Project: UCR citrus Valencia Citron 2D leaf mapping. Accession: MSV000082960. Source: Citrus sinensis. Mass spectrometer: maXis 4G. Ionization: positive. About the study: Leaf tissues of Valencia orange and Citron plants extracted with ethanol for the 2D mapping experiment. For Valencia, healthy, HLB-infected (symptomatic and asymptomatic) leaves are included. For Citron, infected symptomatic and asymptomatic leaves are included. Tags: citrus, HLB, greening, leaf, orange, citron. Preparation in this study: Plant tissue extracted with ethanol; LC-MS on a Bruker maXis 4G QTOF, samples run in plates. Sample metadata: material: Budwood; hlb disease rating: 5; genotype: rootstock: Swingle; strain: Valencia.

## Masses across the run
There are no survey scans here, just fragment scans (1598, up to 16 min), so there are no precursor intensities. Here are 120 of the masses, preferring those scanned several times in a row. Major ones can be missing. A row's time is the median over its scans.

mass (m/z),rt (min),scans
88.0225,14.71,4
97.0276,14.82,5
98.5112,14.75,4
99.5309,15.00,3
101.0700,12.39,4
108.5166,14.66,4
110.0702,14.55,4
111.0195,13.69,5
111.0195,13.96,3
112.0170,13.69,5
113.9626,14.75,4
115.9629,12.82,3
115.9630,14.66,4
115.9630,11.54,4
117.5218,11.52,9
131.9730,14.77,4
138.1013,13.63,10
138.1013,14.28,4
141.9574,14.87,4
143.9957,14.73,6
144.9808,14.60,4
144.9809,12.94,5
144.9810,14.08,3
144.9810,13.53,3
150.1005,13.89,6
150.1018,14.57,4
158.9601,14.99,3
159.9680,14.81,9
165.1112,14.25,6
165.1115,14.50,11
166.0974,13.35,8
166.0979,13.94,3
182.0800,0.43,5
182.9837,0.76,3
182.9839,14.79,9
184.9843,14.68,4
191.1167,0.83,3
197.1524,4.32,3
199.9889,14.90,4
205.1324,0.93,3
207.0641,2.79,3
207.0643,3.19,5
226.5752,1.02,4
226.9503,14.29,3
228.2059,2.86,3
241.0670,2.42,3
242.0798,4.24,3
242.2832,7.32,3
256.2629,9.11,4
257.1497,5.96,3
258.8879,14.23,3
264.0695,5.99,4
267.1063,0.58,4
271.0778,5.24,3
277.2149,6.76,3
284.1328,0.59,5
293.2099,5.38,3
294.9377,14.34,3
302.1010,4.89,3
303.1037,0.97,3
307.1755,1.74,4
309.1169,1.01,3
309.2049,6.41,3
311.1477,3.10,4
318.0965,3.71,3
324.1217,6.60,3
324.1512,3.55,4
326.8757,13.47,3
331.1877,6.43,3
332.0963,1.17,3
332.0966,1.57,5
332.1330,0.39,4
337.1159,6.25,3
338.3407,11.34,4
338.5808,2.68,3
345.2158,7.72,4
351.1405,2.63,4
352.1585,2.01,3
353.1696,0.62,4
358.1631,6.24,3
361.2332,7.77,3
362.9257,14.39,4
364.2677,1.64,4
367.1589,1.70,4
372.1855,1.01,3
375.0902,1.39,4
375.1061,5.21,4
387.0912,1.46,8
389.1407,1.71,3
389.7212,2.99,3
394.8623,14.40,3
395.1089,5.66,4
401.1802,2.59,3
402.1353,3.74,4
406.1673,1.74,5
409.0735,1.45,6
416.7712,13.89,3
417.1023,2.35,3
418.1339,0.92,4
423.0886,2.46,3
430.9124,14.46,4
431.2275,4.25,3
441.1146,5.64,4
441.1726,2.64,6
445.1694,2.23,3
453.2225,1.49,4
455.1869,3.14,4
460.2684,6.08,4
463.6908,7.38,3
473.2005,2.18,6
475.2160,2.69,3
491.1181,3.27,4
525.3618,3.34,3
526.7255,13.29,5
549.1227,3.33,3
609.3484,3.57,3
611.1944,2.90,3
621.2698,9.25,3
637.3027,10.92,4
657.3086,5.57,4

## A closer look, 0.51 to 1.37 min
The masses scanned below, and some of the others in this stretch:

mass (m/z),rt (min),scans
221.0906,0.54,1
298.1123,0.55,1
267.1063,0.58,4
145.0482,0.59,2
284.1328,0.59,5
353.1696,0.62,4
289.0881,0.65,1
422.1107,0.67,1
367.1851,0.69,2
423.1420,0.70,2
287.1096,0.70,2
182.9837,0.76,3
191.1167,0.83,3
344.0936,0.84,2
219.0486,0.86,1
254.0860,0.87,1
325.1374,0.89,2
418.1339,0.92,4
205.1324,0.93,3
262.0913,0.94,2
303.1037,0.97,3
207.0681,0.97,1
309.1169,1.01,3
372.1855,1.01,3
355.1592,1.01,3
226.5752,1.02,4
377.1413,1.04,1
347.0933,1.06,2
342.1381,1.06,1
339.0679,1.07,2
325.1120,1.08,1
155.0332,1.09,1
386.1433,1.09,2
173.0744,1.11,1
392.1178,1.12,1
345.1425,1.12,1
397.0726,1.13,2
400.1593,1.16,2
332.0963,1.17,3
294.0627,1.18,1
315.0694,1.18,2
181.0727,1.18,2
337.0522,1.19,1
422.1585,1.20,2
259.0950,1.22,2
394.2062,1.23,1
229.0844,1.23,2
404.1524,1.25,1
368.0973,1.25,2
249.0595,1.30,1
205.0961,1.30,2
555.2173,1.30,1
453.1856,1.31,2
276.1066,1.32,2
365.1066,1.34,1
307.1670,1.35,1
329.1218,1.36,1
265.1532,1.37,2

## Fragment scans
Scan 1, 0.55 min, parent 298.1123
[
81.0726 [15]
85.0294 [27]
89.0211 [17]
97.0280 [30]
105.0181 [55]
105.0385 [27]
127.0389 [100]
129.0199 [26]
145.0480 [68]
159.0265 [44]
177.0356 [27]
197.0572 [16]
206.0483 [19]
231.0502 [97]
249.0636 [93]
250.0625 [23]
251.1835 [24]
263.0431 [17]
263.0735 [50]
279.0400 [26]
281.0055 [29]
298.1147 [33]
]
Tentative composition C10H20NO9+. (p = 0.59).
Fragment ions:
  298.1147 C10H20NO9+ precursor
  263.0735 C10H15O8+ (H2O + NH3 lost)
  231.0502 C9H11O7+
  159.0265 C6H7O5+
  145.0480 C6H9O4+ (C4H11NO5 lost)
  127.0389 C6H7O3+
  105.0181 C3H5O4+ (C7H15NO5 lost)
  97.0280 C5H5O2+
  89.0211 C3H5O3+
  85.0294 C4H5O2+

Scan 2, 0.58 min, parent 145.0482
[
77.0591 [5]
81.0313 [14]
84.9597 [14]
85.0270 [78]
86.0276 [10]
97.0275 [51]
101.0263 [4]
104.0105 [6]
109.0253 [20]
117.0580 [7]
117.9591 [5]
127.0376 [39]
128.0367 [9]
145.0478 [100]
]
Ion formula C6H9O4+; adduct and structure open. (p = 1.00).
Fragment ions:
  145.0478 C6H9O4+ precursor
  127.0376 C6H7O3+ (H2O lost)
  97.0275 C5H5O2+ (CH4O2 lost)
  85.0270 C4H5O2+ (C2H4O2 lost)
  81.0313 C5H5O+ (CH2O2 + H2O lost)

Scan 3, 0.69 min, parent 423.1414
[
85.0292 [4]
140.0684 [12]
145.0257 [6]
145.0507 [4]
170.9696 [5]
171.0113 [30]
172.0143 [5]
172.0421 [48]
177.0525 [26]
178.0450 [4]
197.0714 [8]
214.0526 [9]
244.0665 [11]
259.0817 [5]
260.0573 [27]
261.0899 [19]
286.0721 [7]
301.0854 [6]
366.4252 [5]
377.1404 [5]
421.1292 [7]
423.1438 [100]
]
Losses from the precursor: C6H10O5 to 261.0899. Small ions: 85.0292 C4H5O2+. No confident formula. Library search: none.

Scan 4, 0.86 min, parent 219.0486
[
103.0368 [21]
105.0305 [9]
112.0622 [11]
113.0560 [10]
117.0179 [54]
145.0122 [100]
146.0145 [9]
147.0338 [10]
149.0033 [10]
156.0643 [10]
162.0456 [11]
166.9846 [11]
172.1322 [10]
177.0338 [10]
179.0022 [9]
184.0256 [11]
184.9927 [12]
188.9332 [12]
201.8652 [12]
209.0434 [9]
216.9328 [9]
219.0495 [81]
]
Small ions: 103.0368 C4H7O3+. Formula candidates: C8H11O7+ 0.10. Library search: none.

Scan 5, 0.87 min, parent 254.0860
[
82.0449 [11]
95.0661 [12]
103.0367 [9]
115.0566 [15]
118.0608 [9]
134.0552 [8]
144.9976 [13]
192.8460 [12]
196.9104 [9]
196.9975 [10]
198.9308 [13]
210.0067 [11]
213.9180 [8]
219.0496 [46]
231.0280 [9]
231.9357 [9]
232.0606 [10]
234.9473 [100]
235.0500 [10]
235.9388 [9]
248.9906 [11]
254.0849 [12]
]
Losses from the precursor: H2O + NH3 to 219.0496. Small ions: 103.0367 C4H7O3+. No confident formula. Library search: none.

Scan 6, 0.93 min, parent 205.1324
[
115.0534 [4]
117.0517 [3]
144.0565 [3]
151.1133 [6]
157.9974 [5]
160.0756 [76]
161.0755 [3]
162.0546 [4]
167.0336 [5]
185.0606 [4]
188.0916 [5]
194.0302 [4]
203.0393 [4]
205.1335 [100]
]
C12H17N2O+; most likely C12H16N2O as [M+H]+. No structure assigned. (p = 0.95). Likely class: Indoles and derivatives.
Fragment ions:
  205.1335 C12H17N2O+ precursor
  160.0756 C10H10NO+ (C2H7N lost)
  115.0534 C9H7+ (C3H10N2O lost)
Structure candidates for C12H16N2O [M+H]+, most likely first:
  Bufotenine, CN(C)CCc1c[nH]c2ccc(O)cc12 12%
  something else 88%

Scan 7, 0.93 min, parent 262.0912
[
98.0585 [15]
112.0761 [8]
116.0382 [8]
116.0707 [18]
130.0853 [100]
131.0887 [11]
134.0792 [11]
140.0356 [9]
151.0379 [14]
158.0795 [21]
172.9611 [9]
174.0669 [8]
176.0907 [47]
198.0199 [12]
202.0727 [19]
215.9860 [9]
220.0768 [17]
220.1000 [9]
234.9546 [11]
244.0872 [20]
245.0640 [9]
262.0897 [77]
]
Tentative composition C10H16NO7+. (p = 0.60). Likely class: Carboxylic acids and derivatives.
Fragment ions:
  262.0897 C10H16NO7+ precursor
  245.0640 C10H13O7+ (NH3 lost)
  176.0907 C7H14NO4+ (C3H2O3 lost)
  158.0795 C7H12NO3+ (C3H4O4 lost)
  151.0379 C8H7O3+
  134.0792 C5H12NO3+ (C5H4O4 lost)
  130.0853 C6H12NO2+ (C4H4O5 lost)
  116.0707 C5H10NO2+ (C5H6O5 lost)
  112.0761 C6H10NO+ (C4H6O6 lost)
  98.0585 C5H8NO+ (C5H8O6 lost)

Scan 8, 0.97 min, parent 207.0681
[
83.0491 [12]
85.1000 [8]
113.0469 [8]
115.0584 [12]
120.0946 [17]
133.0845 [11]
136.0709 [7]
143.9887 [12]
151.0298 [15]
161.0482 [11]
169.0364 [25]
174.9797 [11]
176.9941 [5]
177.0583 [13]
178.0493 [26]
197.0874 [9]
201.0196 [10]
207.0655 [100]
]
Losses from the precursor: CH2O to 177.0583. Small ions: 85.1000 C6H13+. No confident formula. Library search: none.

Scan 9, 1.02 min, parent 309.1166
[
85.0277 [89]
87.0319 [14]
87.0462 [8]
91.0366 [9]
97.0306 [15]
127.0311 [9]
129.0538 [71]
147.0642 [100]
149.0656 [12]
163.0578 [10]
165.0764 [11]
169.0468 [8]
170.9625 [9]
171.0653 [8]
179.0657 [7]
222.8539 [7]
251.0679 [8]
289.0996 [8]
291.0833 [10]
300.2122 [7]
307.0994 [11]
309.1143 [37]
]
Ion formula C12H21O9+; adduct and structure open. (p = 0.99).
Fragment ions:
  309.1143 C12H21O9+ precursor
  171.0653 C8H11O4+ (C4H10O5 lost)
  169.0468 C8H9O4+
  163.0578 C6H11O5+ (C6H10O4 lost)
  147.0642 C6H11O4+ (C6H10O5 lost)
  129.0538 C6H9O3+ (C6H12O6 lost)
  85.0277 C4H5O2+
Structure candidates, most likely first:
  Neohesperidose, CC1OC(OC2C(O)OC(CO)C(O)C2O)C(O)C(O)C1O as [M+H-H2O]+ 24%
  OCC1OC(OC2C3COC2C(O)CO3)C(O)C(O)C1O as [M+H]+ 12%
  CC1(C(=O)O)OC1CCOC1OC(CO)C(O)C(O)C1O as [M+H]+ 3%
  something else 61%

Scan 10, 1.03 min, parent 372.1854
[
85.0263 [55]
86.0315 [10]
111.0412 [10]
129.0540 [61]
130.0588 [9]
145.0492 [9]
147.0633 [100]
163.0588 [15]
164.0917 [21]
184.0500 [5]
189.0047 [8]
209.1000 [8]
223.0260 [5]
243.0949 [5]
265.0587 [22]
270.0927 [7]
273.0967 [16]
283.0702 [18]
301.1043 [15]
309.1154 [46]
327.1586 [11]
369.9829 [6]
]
Ion formula C14H30NO10+; adduct and structure open. (p = 0.99). Likely class: Organooxygen compounds.
Fragment ions:
  309.1154 C12H21O9+
  273.0967 C12H17O7+
  209.1000 C8H17O6+ (C6H13NO4 lost)
  164.0917 C6H14NO4+
  163.0588 C6H11O5+
  147.0633 C6H11O4+
  145.0492 C6H9O4+
  129.0540 C6H9O3+
  85.0263 C4H5O2+

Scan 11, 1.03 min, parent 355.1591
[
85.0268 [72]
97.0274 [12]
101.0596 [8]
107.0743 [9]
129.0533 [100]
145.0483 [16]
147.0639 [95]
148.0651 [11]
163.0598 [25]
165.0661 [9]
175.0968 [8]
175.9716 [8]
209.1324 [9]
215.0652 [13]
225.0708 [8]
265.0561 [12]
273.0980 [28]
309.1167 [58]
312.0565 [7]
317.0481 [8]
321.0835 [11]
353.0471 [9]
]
C14H27O10+; most likely C14H26O10 as [M+H]+. No structure assigned. (p = 0.93). Likely class: Organooxygen compounds.
Fragment ions:
  309.1167 C12H21O9+ (C2H6O lost)
  175.0968 C8H15O4+ (C6H12O6 lost)
  163.0598 C6H11O5+ (C8H16O5 lost)
  147.0639 C6H11O4+
  145.0483 C6H9O4+
  129.0533 C6H9O3+
  101.0596 C5H9O2+
  97.0274 C5H5O2+
  85.0268 C4H5O2+
Structure candidates for C14H26O10 [M+H]+, most likely first:
  Ethyl rutinoside, CCOC1OC(COC2OC(C)C(O)C(O)C2O)C(O)C(O)C1O 15%
  CCOC1OC(CO)C(OC2OC(C)C(O)C(O)C2O)C(O)C1O (in silico) 7%
  something else 78%

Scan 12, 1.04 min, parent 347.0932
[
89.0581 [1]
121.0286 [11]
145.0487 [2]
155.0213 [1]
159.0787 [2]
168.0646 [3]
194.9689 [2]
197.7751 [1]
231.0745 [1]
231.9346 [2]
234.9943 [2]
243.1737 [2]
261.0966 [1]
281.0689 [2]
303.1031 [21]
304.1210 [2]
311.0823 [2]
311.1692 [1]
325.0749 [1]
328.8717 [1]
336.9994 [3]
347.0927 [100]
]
C12H20NaO10+; most likely C12H20O10 as [M+Na]+. No structure assigned. Another ion of the same compound would help confirm this. (p = 0.92).
Fragment ions:
  347.0927 C12H20NaO10+ precursor
  303.1031 C11H20NaO8+ (CO2 lost)
  261.0966 C11H17O7+ (CH3NaO3 lost)
  159.0787 C11H11O+
  145.0487 C6H9O4+
  121.0286 C7H5O2+
  89.0581 C4H9O2+

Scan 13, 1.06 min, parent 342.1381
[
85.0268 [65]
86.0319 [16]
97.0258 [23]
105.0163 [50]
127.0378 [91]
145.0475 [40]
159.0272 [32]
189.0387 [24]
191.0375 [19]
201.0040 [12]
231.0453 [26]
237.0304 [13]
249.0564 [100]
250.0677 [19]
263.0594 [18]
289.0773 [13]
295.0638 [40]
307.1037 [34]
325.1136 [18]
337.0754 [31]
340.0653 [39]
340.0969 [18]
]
Appears at about the same time as scan 12, and together they fit one molecule, C12H20O10, as [M+Na]+ there and [M+NH4]+ here. The ion is then C12H24NO10+.
Fragment ions:
  325.1136 C12H21O10+ (NH3 lost)
  249.0564 C9H13O8+
  159.0272 C6H7O5+
  145.0475 C6H9O4+ (C6H15NO6 lost)
  127.0378 C6H7O3+
  105.0163 C3H5O4+
  85.0268 C4H5O2+

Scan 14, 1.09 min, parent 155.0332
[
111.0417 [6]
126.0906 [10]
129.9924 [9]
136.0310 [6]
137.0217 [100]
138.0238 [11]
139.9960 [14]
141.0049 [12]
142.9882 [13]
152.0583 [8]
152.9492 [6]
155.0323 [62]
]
C7H7O4+; most likely C7H6O4 as [M+H]+. No structure assigned. (p = 0.91).
Fragment ions:
  155.0323 C7H7O4+ precursor
  137.0217 C7H5O3+ (H2O lost)
  111.0417 C6H7O2+ (CO2 lost)
Structure candidates for C7H6O4 [M+H]+, most likely first:
  2,5-dihydroxybenzoic acid, O=C(O)c1cc(O)ccc1O 21%
  2,3-Dihydroxybenzoic acid, O=C(O)c1cccc(O)c1O 3%
  something else 76%

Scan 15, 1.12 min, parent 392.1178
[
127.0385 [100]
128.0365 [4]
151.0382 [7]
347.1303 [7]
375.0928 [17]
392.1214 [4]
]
C15H22NO11+; most likely C15H18O11 as [M+NH4]+. No structure assigned. (p = 0.96).
Fragment ions:
  375.0928 C15H19O11+ (NH3 lost)
  151.0382 C8H7O3+
  127.0385 C6H7O3+
Structure candidates for C15H18O11 [M+NH4]+, most likely first:
  O=C(O)CC(=O)OCC1OC(Oc2cc(O)cc(O)c2)C(O)C(O)C1O (in silico) 18%
  something else 82%

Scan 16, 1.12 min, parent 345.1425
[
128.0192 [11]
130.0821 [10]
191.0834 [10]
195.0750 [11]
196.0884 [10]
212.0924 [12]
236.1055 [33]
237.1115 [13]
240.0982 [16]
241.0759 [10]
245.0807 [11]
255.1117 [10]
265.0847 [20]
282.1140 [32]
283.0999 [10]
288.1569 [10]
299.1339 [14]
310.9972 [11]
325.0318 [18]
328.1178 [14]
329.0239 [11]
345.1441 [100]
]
Tentative composition C18H21N2O5+. (p = 0.60).
Fragment ions:
  345.1441 C18H21N2O5+ precursor
  328.1178 C18H18NO5+ (NH3 lost)
  299.1339 C17H19N2O3+ (CH2O2 lost)
  265.0847 C17H13O3+
  255.1117 C15H15N2O2+ (C3H6O3 lost)
  245.0807 C14H13O4+ (C4H8N2O lost)
  241.0759 C17H9N2+
  236.1055 C16H14NO+ (C2H7NO4 lost)
  195.0750 C9H11N2O3+ (C9H10O2 lost)
  191.0834 C15H11+ (C3H10N2O5 lost)

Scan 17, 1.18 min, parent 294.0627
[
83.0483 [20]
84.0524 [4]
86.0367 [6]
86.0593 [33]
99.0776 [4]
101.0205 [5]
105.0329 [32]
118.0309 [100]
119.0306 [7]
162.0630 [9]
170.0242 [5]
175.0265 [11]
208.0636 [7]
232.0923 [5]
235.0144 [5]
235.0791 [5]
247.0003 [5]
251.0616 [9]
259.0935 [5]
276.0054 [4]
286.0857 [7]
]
Losses from the precursor: C6H8O6 to 118.0309. Small ions: 86.0593 C4H8NO+. No confident formula. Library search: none.

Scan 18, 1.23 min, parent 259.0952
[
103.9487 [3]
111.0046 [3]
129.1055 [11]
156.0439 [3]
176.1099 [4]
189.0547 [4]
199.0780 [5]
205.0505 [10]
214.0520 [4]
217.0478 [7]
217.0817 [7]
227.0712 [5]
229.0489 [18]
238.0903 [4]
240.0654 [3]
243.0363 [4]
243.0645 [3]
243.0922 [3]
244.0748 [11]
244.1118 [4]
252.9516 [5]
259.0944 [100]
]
Tentative composition C15H15O4+.

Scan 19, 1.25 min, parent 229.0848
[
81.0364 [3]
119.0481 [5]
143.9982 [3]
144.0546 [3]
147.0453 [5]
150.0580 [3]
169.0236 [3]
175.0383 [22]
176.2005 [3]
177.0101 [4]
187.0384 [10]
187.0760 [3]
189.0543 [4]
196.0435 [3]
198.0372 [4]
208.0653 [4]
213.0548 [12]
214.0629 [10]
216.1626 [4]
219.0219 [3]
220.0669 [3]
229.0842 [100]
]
Ion formula C14H13O3+; adduct and structure open.

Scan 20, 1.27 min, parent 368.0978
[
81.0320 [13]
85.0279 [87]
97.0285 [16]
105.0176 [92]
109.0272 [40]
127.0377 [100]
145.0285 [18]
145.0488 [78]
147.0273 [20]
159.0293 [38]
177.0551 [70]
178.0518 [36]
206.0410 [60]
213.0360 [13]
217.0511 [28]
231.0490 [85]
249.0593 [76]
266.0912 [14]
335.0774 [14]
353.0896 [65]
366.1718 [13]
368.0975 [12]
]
C16H18NO9+; most likely C16H17NO9 as [M+H]+. No structure assigned. A better scan would help confirm this. (p = 0.92).
Fragment ions:
  368.0975 C16H18NO9+ precursor
  249.0593 C9H13O8+ (C7H5NO lost)
  231.0490 C9H11O7+ (C7H7NO2 lost)
  213.0360 C9H9O6+ (C7H9NO3 lost)
  177.0551 C10H9O3+ (C6H9NO6 lost)
  147.0273 C5H7O5+
  145.0488 C6H9O4+
  145.0285 C9H5O2+
  127.0377 C6H7O3+
  109.0272 C6H5O2+
  105.0176 C3H5O4+
  97.0285 C5H5O2+
  85.0279 C4H5O2+
  81.0320 C5H5O+
Structure candidates for C16H17NO9 [M+H]+, most likely first:
  Xanthurenate-8-O-glucoside, O=C(O)c1cc(O)c2cccc(OC3OC(CO)C(O)C(O)C3O)c2n1 15%
  something else 85%

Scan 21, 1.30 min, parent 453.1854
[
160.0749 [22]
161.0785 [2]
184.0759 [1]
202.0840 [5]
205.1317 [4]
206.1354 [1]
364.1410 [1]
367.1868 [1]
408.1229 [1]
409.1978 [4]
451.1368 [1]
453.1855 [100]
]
C21H29N2O9+; most likely C21H28N2O9 as [M+H]+. No structure assigned. (p = 0.94).
Fragment ions:
  453.1855 C21H29N2O9+ precursor
  409.1978 C20H29N2O7+ (CO2 lost)
  408.1229 C19H22NO9+ (C2H7N lost)
  367.1868 C18H27N2O6+ (C3H2O3 lost)
  205.1317 C12H17N2O+
  202.0840 C12H12NO2+
  184.0759 C12H10NO+
  160.0749 C10H10NO+
Structure candidates for C21H28N2O9 [M+H]+, most likely first:
  CN(C)CCc1c[nH]c2ccc(OC3OC(COC(=O)CC(=O)O)C(O)C(O)C3O)cc12 (in silico) 12%
  CN(C)CCc1c[nH]c2cccc(OC3OC(COC(=O)CC(=O)O)C(O)C(O)C3O)c12 (in silico) 6%
  something else 82%

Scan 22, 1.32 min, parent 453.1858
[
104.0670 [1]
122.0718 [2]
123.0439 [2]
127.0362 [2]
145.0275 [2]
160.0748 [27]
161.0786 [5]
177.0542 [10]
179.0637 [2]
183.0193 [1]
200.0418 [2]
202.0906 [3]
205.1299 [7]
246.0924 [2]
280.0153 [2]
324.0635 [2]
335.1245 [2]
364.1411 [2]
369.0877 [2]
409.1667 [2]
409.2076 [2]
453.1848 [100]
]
C21H29N2O9+; most likely C21H28N2O9 as [M+H]+. No structure assigned. A better scan would help confirm this. (p = 0.90).
Fragment ions:
  453.1848 C21H29N2O9+ precursor
  369.0877 C15H17N2O9+ (C6H12 lost)
  335.1245 C16H19N2O6+ (C5H10O3 lost)
  179.0637 C5H11N2O5+
  177.0542 C10H9O3+
  160.0748 C10H10NO+
  145.0275 C9H5O2+
  123.0439 C7H7O2+
Structure candidates for C21H28N2O9 [M+H]+, most likely first:
  CN(C)CCc1c[nH]c2ccc(OC3OC(COC(=O)CC(=O)O)C(O)C(O)C3O)cc12 (in silico) 10%
  CN(C)CCc1c[nH]c2cccc(OC3OC(COC(=O)CC(=O)O)C(O)C(O)C3O)c12 (in silico) 5%
  something else 85%

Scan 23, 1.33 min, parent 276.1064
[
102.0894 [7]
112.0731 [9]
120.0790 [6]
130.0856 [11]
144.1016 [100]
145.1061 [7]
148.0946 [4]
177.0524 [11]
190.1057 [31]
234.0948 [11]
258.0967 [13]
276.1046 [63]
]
C11H18NO7+; most likely C11H17NO7 as [M+H]+. No structure assigned. (p = 0.94).
Fragment ions:
  276.1046 C11H18NO7+ precursor
  258.0967 C11H16NO6+ (H2O lost)
  234.0948 C9H16NO6+ (C2H2O lost)
  190.1057 C8H16NO4+ (C3H2O3 lost)
  177.0524 C10H9O3+
  148.0946 C6H14NO3+ (C5H4O4 lost)
  144.1016 C7H14NO2+ (C4H4O5 lost)
  130.0856 C6H12NO2+ (C5H6O5 lost)
  120.0790 C8H10N+ (C3H8O7 lost)
  102.0894 C5H12NO+ (C6H6O6 lost)

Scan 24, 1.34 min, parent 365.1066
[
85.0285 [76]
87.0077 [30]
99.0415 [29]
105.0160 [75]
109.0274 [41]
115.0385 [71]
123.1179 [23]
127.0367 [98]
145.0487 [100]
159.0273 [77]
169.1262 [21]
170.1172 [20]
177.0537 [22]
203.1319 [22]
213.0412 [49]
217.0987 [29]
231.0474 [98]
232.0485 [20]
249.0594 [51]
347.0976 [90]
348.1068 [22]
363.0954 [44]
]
Ion formula C14H21O11+; adduct and structure open. (p = 0.98).
Fragment ions:
  347.0976 C14H19O10+ (H2O lost)
  249.0594 C9H13O8+ (C5H8O3 lost)
  231.0474 C9H11O7+ (C5H10O4 lost)
  177.0537 C10H9O3+
  159.0273 C6H7O5+
  145.0487 C6H9O4+
  127.0367 C6H7O3+
  115.0385 C5H7O3+
  109.0274 C6H5O2+
  105.0160 C3H5O4+
  87.0077 C3H3O3+
  85.0285 C4H5O2+

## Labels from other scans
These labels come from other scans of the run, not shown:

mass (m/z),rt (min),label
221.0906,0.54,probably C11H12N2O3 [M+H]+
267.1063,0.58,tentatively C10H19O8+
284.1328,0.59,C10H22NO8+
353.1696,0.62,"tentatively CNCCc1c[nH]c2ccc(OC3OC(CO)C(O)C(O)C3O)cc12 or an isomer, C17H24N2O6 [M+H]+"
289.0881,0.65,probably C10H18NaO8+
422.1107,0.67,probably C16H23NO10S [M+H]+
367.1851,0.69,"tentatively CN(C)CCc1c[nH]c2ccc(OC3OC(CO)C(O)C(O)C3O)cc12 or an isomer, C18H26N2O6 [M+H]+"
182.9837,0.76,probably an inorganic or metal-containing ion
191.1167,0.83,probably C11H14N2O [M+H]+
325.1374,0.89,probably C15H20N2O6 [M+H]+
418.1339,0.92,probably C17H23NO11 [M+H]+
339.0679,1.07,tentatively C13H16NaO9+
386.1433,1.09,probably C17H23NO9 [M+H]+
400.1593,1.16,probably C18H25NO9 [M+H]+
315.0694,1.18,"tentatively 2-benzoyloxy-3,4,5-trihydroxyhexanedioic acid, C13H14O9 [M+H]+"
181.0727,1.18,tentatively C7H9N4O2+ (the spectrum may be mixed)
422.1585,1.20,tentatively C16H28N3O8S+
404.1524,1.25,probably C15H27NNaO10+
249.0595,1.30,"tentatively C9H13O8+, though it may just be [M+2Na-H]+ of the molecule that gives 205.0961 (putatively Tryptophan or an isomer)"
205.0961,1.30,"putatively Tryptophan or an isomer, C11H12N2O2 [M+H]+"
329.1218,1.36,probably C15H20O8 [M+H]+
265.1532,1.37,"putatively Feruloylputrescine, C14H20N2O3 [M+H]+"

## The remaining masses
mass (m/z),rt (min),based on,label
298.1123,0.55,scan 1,tentatively C10H20NO9+
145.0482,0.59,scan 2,C6H9O4+
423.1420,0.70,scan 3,unassigned
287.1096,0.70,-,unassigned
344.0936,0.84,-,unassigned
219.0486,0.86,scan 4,unassigned
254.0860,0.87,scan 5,unassigned
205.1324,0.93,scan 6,probably C12H16N2O [M+H]+
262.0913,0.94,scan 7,tentatively C10H16NO7+
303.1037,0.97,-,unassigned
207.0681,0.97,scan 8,unassigned
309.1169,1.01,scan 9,C12H21O9+
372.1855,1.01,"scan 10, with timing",probably [M+NH4]+ of the molecule that gives 355.1592 (C14H26O10)
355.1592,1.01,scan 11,probably C14H26O10 [M+H]+
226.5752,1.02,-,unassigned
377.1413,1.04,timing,probably [M+Na]+ of the molecule that gives 355.1592 (C14H26O10)
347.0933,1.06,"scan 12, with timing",probably [M+Na]+ of the molecule that gives 342.1381 (C12H20O10)
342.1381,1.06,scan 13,probably C12H20O10 [M+NH4]+
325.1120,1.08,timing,probably [M+H]+ of the molecule that gives 342.1381 (C12H20O10)
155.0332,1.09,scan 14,probably C7H6O4 [M+H]+
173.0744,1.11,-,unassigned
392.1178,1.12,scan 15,probably C15H18O11 [M+NH4]+
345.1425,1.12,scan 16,tentatively C18H21N2O5+
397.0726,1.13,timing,probably [M+Na]+ of the molecule that gives 392.1178 (C15H18O11)
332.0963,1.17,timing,probably [M+NH4]+ of the molecule that gives 315.0694 (C13H14O9)
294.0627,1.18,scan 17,unassigned
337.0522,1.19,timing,probably [M+Na]+ of the molecule that gives 315.0694 (C13H14O9)
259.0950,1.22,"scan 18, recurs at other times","tentatively C15H15O4+ (perhaps background, or a peak's tail)"
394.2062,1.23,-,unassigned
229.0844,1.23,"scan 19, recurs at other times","probably C14H13O3+ (perhaps background, or a peak's tail)"
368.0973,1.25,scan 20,probably C16H17NO9 [M+H]+
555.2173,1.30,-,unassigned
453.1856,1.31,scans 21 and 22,probably C21H28N2O9 [M+H]+
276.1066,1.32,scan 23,probably C11H17NO7 [M+H]+
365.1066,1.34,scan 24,C14H21O11+
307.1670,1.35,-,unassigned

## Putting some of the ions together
- At 1.01 min, 3 masses probably come from one molecule, C14H26O10: 355.1592 [M+H]+, 377.1413 [M+Na]+ and 372.1855 [M+NH4]+.
- At 1.06 min, 3 masses probably come from one molecule, C12H20O10: 342.1381 [M+NH4]+, 325.1120 [M+H]+ and 347.0933 [M+Na]+.
- At 1.12 min, 2 masses probably come from one molecule, C15H18O11: 392.1178 [M+NH4]+ and 397.0726 [M+Na]+.
- At 1.18 min, 3 masses probably come from one molecule, tentatively 2-benzoyloxy-3,4,5-trihydroxyhexanedioic acid (C13H14O9): 315.0694 [M+H]+, 337.0522 [M+Na]+ and 332.0963 [M+NH4]+.